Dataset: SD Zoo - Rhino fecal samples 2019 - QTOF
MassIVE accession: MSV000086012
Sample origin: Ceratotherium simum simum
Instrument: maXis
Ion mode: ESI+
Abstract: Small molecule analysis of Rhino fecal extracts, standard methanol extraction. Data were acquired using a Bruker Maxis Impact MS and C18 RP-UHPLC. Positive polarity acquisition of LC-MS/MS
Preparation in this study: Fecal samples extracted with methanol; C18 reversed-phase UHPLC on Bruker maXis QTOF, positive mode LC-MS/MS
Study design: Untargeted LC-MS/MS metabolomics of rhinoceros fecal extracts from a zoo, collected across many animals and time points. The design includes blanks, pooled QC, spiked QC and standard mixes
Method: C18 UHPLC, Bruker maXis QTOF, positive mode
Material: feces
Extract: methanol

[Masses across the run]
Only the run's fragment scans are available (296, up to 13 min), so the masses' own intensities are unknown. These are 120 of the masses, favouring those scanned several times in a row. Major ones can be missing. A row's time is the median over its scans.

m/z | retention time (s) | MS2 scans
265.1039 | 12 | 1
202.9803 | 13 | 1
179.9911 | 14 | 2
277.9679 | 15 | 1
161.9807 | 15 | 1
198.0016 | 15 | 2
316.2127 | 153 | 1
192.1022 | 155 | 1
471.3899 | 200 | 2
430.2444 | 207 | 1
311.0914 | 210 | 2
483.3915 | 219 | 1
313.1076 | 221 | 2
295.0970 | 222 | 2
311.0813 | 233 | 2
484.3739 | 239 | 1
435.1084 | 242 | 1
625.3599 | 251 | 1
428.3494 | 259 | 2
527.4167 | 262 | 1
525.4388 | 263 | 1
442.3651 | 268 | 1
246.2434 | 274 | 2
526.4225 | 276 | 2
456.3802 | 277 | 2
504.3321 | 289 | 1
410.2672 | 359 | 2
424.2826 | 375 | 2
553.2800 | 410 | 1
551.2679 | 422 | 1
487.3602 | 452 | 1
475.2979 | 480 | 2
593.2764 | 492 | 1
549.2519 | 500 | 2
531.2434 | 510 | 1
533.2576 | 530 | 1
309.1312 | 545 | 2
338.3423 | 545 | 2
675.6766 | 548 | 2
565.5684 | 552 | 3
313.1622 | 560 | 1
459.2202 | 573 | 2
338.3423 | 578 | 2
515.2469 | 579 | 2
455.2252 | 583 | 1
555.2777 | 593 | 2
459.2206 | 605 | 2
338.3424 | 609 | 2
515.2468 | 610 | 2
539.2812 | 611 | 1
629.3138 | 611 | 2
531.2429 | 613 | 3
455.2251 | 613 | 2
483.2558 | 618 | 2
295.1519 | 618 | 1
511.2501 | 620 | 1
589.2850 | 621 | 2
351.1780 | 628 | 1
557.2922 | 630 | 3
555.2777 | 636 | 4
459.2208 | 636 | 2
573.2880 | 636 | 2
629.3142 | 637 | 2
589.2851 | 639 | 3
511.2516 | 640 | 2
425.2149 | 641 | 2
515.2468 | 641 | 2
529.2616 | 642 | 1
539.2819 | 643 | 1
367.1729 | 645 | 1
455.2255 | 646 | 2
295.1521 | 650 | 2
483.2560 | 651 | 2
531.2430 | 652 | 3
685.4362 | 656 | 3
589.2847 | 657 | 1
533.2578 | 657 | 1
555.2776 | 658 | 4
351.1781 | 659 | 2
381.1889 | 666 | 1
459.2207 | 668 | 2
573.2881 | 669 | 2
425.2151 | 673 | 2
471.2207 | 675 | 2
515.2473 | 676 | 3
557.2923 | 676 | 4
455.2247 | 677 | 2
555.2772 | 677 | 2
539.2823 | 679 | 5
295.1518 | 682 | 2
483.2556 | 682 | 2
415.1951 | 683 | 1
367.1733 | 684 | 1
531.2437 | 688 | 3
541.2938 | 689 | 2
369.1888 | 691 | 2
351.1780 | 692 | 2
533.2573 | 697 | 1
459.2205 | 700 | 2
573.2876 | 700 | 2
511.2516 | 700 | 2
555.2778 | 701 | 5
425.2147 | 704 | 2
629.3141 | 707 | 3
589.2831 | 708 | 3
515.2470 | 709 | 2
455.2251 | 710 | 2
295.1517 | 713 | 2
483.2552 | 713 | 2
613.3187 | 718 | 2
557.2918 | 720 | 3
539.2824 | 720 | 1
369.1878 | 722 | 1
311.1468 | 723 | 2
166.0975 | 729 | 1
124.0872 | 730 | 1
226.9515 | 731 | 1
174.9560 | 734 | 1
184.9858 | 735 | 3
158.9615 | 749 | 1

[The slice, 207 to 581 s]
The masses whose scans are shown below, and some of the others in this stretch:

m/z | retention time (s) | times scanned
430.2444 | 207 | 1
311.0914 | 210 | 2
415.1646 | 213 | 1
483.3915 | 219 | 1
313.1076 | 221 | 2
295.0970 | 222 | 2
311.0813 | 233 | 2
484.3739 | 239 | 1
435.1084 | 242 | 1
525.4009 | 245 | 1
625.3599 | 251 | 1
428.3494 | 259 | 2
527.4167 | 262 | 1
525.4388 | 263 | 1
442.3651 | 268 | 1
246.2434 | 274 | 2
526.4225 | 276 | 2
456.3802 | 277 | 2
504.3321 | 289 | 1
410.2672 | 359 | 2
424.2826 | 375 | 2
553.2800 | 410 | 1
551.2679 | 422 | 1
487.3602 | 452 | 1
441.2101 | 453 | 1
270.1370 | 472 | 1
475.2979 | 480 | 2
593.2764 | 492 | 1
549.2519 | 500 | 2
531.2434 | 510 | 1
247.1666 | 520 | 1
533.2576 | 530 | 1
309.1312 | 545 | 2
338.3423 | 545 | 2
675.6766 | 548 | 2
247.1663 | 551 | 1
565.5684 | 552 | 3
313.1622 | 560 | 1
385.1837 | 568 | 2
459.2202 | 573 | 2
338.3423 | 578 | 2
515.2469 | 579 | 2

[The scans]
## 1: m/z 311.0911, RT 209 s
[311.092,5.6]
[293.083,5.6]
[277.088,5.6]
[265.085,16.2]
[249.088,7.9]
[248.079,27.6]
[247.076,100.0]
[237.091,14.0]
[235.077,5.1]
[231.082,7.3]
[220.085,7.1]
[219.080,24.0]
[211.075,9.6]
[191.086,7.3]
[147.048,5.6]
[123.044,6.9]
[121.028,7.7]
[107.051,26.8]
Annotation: C18H15O5+; most likely C18H14O5 as [M+H]+. No structure assigned. Confidence 0.87.
Peak formulas, by exact mass:
  121.028 = C7H5O2+
  191.086 = C15H11+
  211.075 = C14H11O2+
  219.080 = C16H11O+
  231.082 = C17H11O+
  235.077 = C16H11O2+
  237.091 = C16H13O2+
  247.076 = C17H11O2+
  265.085 = C17H13O3+
  293.083 = C18H13O4+
  311.092 = C18H15O5+ precursor

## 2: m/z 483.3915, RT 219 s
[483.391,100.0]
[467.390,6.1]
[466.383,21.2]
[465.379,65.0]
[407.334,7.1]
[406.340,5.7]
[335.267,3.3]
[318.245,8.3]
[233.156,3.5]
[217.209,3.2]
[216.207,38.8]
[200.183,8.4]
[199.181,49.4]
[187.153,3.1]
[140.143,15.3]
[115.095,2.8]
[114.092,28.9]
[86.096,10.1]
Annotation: Losses from the precursor: H2O to 465.379. Small ions: 140.143 C9H18N+, 86.096 C5H12N+. Possible markers: 86.096 (leucine or isoleucine immonium).

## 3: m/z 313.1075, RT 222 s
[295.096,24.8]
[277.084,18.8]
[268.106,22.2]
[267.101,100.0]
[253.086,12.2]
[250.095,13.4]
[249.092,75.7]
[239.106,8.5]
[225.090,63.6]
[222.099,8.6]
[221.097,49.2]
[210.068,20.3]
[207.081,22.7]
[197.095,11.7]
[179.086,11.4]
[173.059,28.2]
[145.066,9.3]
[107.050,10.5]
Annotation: C18H17O5+; most likely C18H16O5 as [M+H]+. No structure assigned. Confidence 0.90.
Peak formulas, by exact mass:
  107.050 = C7H7O+
  145.066 = C10H9O+
  173.059 = C11H9O2+
  179.086 = C14H11+
  197.095 = C14H13O+
  207.081 = C15H11O+
  221.097 = C16H13O+
  225.090 = C15H13O2+
  239.106 = C16H15O2+
  249.092 = C17H13O2+
  253.086 = C16H13O3+
  267.101 = C17H15O3+
  277.084 = C18H13O3+
  295.096 = C18H15O4+

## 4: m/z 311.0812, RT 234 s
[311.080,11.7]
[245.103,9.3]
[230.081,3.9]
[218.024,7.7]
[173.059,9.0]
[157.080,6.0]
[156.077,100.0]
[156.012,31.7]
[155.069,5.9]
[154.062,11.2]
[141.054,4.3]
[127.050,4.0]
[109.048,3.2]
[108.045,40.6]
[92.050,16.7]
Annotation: Likely Sulfadimethoxine, COc1cc(NS(=O)(=O)c2ccc(N)cc2)nc(OC)n1 (C12H14N4O4S, [M+H]+). Confidence 0.79. Class: Benzene and substituted derivatives.
Chance of each structure for C12H14N4O4S [M+H]+:
  Sulfadimethoxine, COc1cc(NS(=O)(=O)c2ccc(N)cc2)nc(OC)n1 79%
  sulphamoprine, COc1cc(OC)nc(NS(=O)(=O)c2ccc(N)cc2)n1 9%
  Sulfadoxine, COc1ncnc(NS(=O)(=O)c2ccc(N)cc2)c1OC 5%
  not listed 7%
Peak formulas, by exact mass:
  92.050 = C6H6N+
  108.045 = C6H6NO+
  127.050 = C5H7N2O2+
  154.062 = C6H8N3O2+
  156.012 = C6H6NO2S+
  156.077 = C6H10N3O2+
  218.024 = C6H8N3O4S+
  245.103 = C12H13N4O2+
  311.080 = C12H15N4O4S+ precursor

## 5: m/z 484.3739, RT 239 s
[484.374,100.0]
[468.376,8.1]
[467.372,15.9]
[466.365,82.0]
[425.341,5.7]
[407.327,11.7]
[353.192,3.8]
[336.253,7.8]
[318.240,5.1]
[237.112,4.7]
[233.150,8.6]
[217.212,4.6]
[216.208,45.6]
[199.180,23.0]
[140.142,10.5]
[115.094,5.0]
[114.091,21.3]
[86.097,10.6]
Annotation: Ion formula probably C26H50N3O5+. Confidence 0.73.
Peak formulas, by exact mass:
  86.097 = C5H12N+
  114.091 = C6H12NO+
  199.180 = C11H23N2O+
  233.150 = C10H21N2O4+
  336.253 = C20H34NO3+
  407.327 = C24H43N2O3+
  466.365 = C26H48N3O4+
  484.374 = C26H50N3O5+ precursor

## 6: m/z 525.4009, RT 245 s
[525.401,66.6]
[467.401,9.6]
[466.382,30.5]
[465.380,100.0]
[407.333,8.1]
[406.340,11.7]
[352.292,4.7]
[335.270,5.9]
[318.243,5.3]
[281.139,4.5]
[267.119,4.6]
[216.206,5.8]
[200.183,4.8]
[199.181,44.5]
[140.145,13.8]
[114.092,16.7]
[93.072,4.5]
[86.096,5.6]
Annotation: Losses from the precursor: C2H4O2 to 465.380. Small ions: 114.092 C6H12NO+, 86.096 C5H12N+.

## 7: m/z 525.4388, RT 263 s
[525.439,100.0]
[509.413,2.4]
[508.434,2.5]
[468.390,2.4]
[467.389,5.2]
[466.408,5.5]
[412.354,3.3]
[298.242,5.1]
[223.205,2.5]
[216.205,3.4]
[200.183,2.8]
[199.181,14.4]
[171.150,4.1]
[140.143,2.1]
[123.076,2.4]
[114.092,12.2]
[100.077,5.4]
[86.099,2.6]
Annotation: Small ions: 171.150 C9H19N2O+, 140.143 C9H18N+, 100.077 C5H10NO+.

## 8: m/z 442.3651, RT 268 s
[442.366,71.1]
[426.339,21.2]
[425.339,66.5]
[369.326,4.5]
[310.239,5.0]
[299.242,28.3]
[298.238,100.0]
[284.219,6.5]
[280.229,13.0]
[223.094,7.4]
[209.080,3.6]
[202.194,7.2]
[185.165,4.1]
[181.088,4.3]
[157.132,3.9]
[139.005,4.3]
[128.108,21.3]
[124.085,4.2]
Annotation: C24H48N3O4+; most likely C24H47N3O4 as [M+H]+. No structure assigned. Confidence 0.85. Class: Fatty Acyls.
Peak formulas, by exact mass:
  128.108 = C7H14NO+
  185.165 = C10H21N2O+
  280.229 = C17H30NO2+
  298.238 = C17H32NO3+
  310.239 = C18H32NO3+
  425.339 = C24H45N2O4+
  442.366 = C24H48N3O4+ precursor

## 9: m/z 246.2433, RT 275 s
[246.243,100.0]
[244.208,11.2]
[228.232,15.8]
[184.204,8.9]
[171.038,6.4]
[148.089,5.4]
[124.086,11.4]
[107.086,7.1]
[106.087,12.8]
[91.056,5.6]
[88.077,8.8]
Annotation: The ion is C14H32NO2+. This scan alone may not settle the call.

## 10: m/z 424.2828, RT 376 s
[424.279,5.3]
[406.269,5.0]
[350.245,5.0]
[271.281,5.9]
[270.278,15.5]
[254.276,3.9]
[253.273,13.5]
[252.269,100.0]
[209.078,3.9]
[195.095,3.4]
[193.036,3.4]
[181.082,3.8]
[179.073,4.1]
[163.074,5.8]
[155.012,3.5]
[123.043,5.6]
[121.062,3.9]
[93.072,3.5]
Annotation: A weak lead: LPE O-15:1, C20H42NO6P, [M+H]+. Confidence 0.83.
Peak formulas, by exact mass:
  252.269 = C17H34N+
  270.278 = C17H36NO+
  350.245 = C17H37NO4P+
  406.269 = C20H41NO5P+
  424.279 = C20H43NO6P+ precursor

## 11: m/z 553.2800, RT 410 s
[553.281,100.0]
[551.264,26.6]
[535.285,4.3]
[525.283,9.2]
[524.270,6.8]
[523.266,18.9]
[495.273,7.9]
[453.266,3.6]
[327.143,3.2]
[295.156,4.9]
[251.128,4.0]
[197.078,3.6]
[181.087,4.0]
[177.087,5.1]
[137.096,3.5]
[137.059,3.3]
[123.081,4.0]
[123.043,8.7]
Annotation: Losses from the precursor: CO to 525.283.

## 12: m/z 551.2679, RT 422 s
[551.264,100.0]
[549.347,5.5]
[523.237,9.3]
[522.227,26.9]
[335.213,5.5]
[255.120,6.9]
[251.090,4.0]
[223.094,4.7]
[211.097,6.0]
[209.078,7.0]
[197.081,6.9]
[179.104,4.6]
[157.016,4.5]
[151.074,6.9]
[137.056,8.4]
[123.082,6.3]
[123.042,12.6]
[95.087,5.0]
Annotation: Ion formula probably C33H35N4O4+. This scan alone may not settle the call. Confidence 0.71.
Chance of each structure for C33H34N4O4 [M+H]+:
  CCCC1=C(C)c2cc3nc(cc4[nH]c(cc5[nH]c6c(c1n2)C(=O)OC(=O)c6c5C)C(CC)C4C)C(C(C)=O)=C3C 12%
  CCC1=C(C)C2=NC1=CC1=NC3=C(C(=O)OC(=O)C3=C1C)C1=NC(=CC3=NC(=C2)C(CC)=C3C)C(C)C1CCCO (in silico) 3%
  not listed 85%
Peak formulas, by exact mass:
  123.082 = C8H11O+
  179.104 = C6H15N2O4+
  335.213 = C22H27N2O+
  523.237 = C31H31N4O4+
  551.264 = C33H35N4O4+ precursor

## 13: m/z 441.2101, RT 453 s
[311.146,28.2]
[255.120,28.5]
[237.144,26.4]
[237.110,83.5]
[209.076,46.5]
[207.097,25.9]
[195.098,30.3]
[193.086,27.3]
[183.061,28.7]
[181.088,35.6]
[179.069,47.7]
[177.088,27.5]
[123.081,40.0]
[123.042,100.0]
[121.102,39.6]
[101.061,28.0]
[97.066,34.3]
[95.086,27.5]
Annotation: Small ions: 121.102 C9H13+, 97.066 C6H9O+, 95.086 C7H11+.

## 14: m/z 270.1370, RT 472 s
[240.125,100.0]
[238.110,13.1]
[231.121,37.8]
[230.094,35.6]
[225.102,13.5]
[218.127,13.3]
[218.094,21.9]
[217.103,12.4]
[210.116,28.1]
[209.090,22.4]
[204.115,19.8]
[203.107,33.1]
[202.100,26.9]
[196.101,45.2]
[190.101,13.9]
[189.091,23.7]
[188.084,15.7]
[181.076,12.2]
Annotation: Losses from the precursor: CH4O to 238.110, C2H4O2 to 210.116.

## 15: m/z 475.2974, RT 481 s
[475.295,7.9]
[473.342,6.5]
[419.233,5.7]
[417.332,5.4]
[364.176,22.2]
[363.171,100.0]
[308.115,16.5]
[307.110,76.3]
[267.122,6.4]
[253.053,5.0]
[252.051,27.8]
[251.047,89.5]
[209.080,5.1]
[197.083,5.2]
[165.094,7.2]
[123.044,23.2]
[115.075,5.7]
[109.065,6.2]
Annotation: C28H44O4P+; most likely C28H43O4P as [M+H]+. No structure assigned. Confidence 0.87. Class: Organic phosphoric acids and derivatives.
Peak formulas, by exact mass:
  109.065 = C7H9O+
  251.047 = C12H12O4P+
  307.110 = C16H20O4P+
  363.171 = C20H28O4P+
  419.233 = C24H36O4P+
  475.295 = C28H44O4P+ precursor

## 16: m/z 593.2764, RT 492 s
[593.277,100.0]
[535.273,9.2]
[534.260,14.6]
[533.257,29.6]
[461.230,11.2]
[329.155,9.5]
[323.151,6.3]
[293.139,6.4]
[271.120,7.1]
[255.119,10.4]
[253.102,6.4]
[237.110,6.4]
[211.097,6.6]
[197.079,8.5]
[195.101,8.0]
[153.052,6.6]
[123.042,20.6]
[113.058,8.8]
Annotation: Losses from the precursor: C2H4O2 to 533.257.

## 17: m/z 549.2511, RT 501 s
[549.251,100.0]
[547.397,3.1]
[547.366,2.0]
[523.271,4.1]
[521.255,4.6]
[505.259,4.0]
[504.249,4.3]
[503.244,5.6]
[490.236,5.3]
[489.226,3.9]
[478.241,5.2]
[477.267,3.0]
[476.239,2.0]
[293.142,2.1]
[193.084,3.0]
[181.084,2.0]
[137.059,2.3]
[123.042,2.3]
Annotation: Candidate ion formulas, none certain: C33H33N4O4+, score 0.10. Losses from the precursor: CO to 521.255, CO2 to 505.259, CH2O2 to 503.244.

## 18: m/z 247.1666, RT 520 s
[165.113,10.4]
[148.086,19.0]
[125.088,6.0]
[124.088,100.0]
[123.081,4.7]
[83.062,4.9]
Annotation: Ion formula probably C12H19N6+. Confidence 0.74.
Peak formulas, by exact mass:
  124.088 = C6H10N3+
  148.086 = C8H10N3+
  165.113 = C8H13N4+

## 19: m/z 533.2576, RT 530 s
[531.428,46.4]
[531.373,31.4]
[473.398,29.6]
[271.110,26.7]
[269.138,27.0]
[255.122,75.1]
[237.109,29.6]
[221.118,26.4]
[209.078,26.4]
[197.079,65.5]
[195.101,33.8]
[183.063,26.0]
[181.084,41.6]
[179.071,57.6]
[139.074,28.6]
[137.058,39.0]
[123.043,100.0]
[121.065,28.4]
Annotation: Candidate ion formulas, none certain: C23H42NaO12+, score 0.13.

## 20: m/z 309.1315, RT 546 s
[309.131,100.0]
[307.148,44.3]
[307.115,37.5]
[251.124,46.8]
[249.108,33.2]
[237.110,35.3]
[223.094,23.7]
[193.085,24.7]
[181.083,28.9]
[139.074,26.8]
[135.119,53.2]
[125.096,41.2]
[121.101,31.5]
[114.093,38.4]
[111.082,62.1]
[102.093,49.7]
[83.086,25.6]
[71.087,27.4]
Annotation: Ion formula probably C16H21O6+. The call may need more than this one scan. Much of the strong signal is not assigned to this ion.

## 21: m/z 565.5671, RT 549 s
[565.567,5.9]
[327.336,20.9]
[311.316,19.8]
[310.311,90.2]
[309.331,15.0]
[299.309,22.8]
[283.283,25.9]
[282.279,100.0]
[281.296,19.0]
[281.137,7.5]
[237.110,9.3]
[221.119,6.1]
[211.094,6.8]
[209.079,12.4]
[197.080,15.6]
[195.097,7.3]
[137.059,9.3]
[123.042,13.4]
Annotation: C36H73N2O2+; most likely C36H72N2O2 as [M+H]+. No structure assigned. Confidence 0.74.
Chance of each structure for C36H72N2O2 [M+H]+:
  N-[2-(hexadecanoylamino)ethyl]octadecanamide, CCCCCCCCCCCCCCCCCC(=O)NCCNC(=O)CCCCCCCCCCCCCCC 20%
  N-[4-(hexadecanoylamino)butyl]hexadecanamide, CCCCCCCCCCCCCCCC(=O)NCCCCNC(=O)CCCCCCCCCCCCCCC 11%
  not listed 69%
Peak formulas, by exact mass:
  281.296 = C18H37N2+
  282.279 = C18H36NO+
  310.311 = C20H40NO+
  327.336 = C20H43N2O+
  565.567 = C36H73N2O2+ precursor

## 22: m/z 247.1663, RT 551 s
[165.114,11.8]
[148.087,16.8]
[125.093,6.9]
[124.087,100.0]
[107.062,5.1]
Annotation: Ion formula probably C12H19N6+. Confidence 0.74.
Peak formulas, by exact mass:
  124.087 = C6H10N3+
  148.087 = C8H10N3+
  165.114 = C8H13N4+

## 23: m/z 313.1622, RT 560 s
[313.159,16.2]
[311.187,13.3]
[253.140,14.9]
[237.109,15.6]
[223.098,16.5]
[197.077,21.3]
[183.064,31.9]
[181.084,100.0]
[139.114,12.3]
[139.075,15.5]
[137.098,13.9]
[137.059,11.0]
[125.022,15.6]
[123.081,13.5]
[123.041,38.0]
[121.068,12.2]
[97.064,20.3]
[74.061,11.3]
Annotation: Losses from the precursor: C2H4O2 to 253.140. Small ions: 74.061 C3H8NO+.

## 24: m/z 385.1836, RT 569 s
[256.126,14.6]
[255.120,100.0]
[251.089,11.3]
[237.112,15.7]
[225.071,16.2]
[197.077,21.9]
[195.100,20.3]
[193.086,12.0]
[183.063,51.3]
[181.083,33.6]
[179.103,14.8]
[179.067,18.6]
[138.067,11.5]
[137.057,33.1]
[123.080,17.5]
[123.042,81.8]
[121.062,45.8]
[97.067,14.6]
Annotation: Ion formula probably C17H30NaO8+. Confidence 0.60.
Peak formulas, by exact mass:
  123.080 = C8H11O+
  179.103 = C9H16NaO2+
  251.089 = C11H16NaO5+

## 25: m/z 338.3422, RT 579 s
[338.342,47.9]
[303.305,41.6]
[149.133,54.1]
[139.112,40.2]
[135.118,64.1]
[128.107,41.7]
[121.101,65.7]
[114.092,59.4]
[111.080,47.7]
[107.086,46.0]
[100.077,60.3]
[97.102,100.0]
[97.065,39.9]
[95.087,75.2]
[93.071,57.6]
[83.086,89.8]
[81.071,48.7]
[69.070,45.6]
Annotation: C22H44NO+; most likely C22H43NO as [M+H]+. No structure assigned. Confidence 0.96. Class: Fatty Acyls.
Peak formulas, by exact mass:
  69.070 = C5H9+
  81.071 = C6H9+
  83.086 = C6H11+
  93.071 = C7H9+
  95.087 = C7H11+
  97.065 = C6H9O+
  97.102 = C7H13+
  100.077 = C5H10NO+
  107.086 = C8H11+
  111.080 = C7H11O+
  114.092 = C6H12NO+
  121.101 = C9H13+
  128.107 = C7H14NO+
  135.118 = C10H15+
  139.112 = C9H15O+
  149.133 = C11H17+
  303.305 = C22H39+
  338.342 = C22H44NO+ precursor

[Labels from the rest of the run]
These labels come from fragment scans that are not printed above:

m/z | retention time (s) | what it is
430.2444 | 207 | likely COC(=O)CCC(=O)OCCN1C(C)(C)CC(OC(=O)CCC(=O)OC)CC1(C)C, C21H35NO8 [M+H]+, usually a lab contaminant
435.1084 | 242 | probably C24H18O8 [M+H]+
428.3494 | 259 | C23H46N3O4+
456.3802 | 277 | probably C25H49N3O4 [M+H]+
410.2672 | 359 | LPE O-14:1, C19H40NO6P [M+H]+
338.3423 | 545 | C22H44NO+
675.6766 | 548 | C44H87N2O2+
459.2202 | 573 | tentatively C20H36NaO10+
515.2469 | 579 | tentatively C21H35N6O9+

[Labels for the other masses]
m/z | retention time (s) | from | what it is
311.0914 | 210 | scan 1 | probably C18H14O5 [M+H]+
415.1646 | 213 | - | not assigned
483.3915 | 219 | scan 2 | not assigned
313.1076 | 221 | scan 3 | probably C18H16O5 [M+H]+
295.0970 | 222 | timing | probably [M+H-H2O]+ of the molecule that gives 313.1076 (C18H16O5)
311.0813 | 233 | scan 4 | likely Sulfadimethoxine, C12H14N4O4S [M+H]+, often an added standard
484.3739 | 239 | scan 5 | tentatively C26H50N3O5+
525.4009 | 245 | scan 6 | not assigned
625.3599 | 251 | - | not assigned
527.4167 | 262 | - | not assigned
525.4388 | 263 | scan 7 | not assigned
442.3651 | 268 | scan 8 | probably C24H47N3O4 [M+H]+
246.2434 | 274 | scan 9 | probably C14H32NO2+
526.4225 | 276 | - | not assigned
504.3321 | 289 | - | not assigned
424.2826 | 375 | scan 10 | tentatively LPE O-15:1, C20H42NO6P [M+H]+
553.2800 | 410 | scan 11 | not assigned
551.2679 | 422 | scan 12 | tentatively C33H35N4O4+
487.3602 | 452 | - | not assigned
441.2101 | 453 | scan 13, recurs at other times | not assigned (perhaps background, or a peak's tail)
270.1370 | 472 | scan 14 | not assigned
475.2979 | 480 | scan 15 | probably C28H43O4P [M+H]+
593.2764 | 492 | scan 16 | not assigned
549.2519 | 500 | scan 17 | not assigned
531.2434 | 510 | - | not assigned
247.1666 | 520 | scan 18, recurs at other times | tentatively C12H19N6+ (perhaps background, or a peak's tail)
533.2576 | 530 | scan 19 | not assigned
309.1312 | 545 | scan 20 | tentatively C16H21O6+ (the spectrum may be mixed)
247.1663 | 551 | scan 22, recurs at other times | tentatively C12H19N6+ (perhaps background, or a peak's tail)
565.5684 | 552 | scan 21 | probably C36H72N2O2 [M+H]+
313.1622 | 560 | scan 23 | not assigned
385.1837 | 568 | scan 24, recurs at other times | tentatively C17H30NaO8+ (perhaps background, or a peak's tail)
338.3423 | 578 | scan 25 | probably C22H43NO [M+H]+

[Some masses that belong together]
- At 221 s, 2 masses probably come from one molecule, C18H16O5: 313.1076 [M+H]+ and 295.0970 [M+H-H2O]+.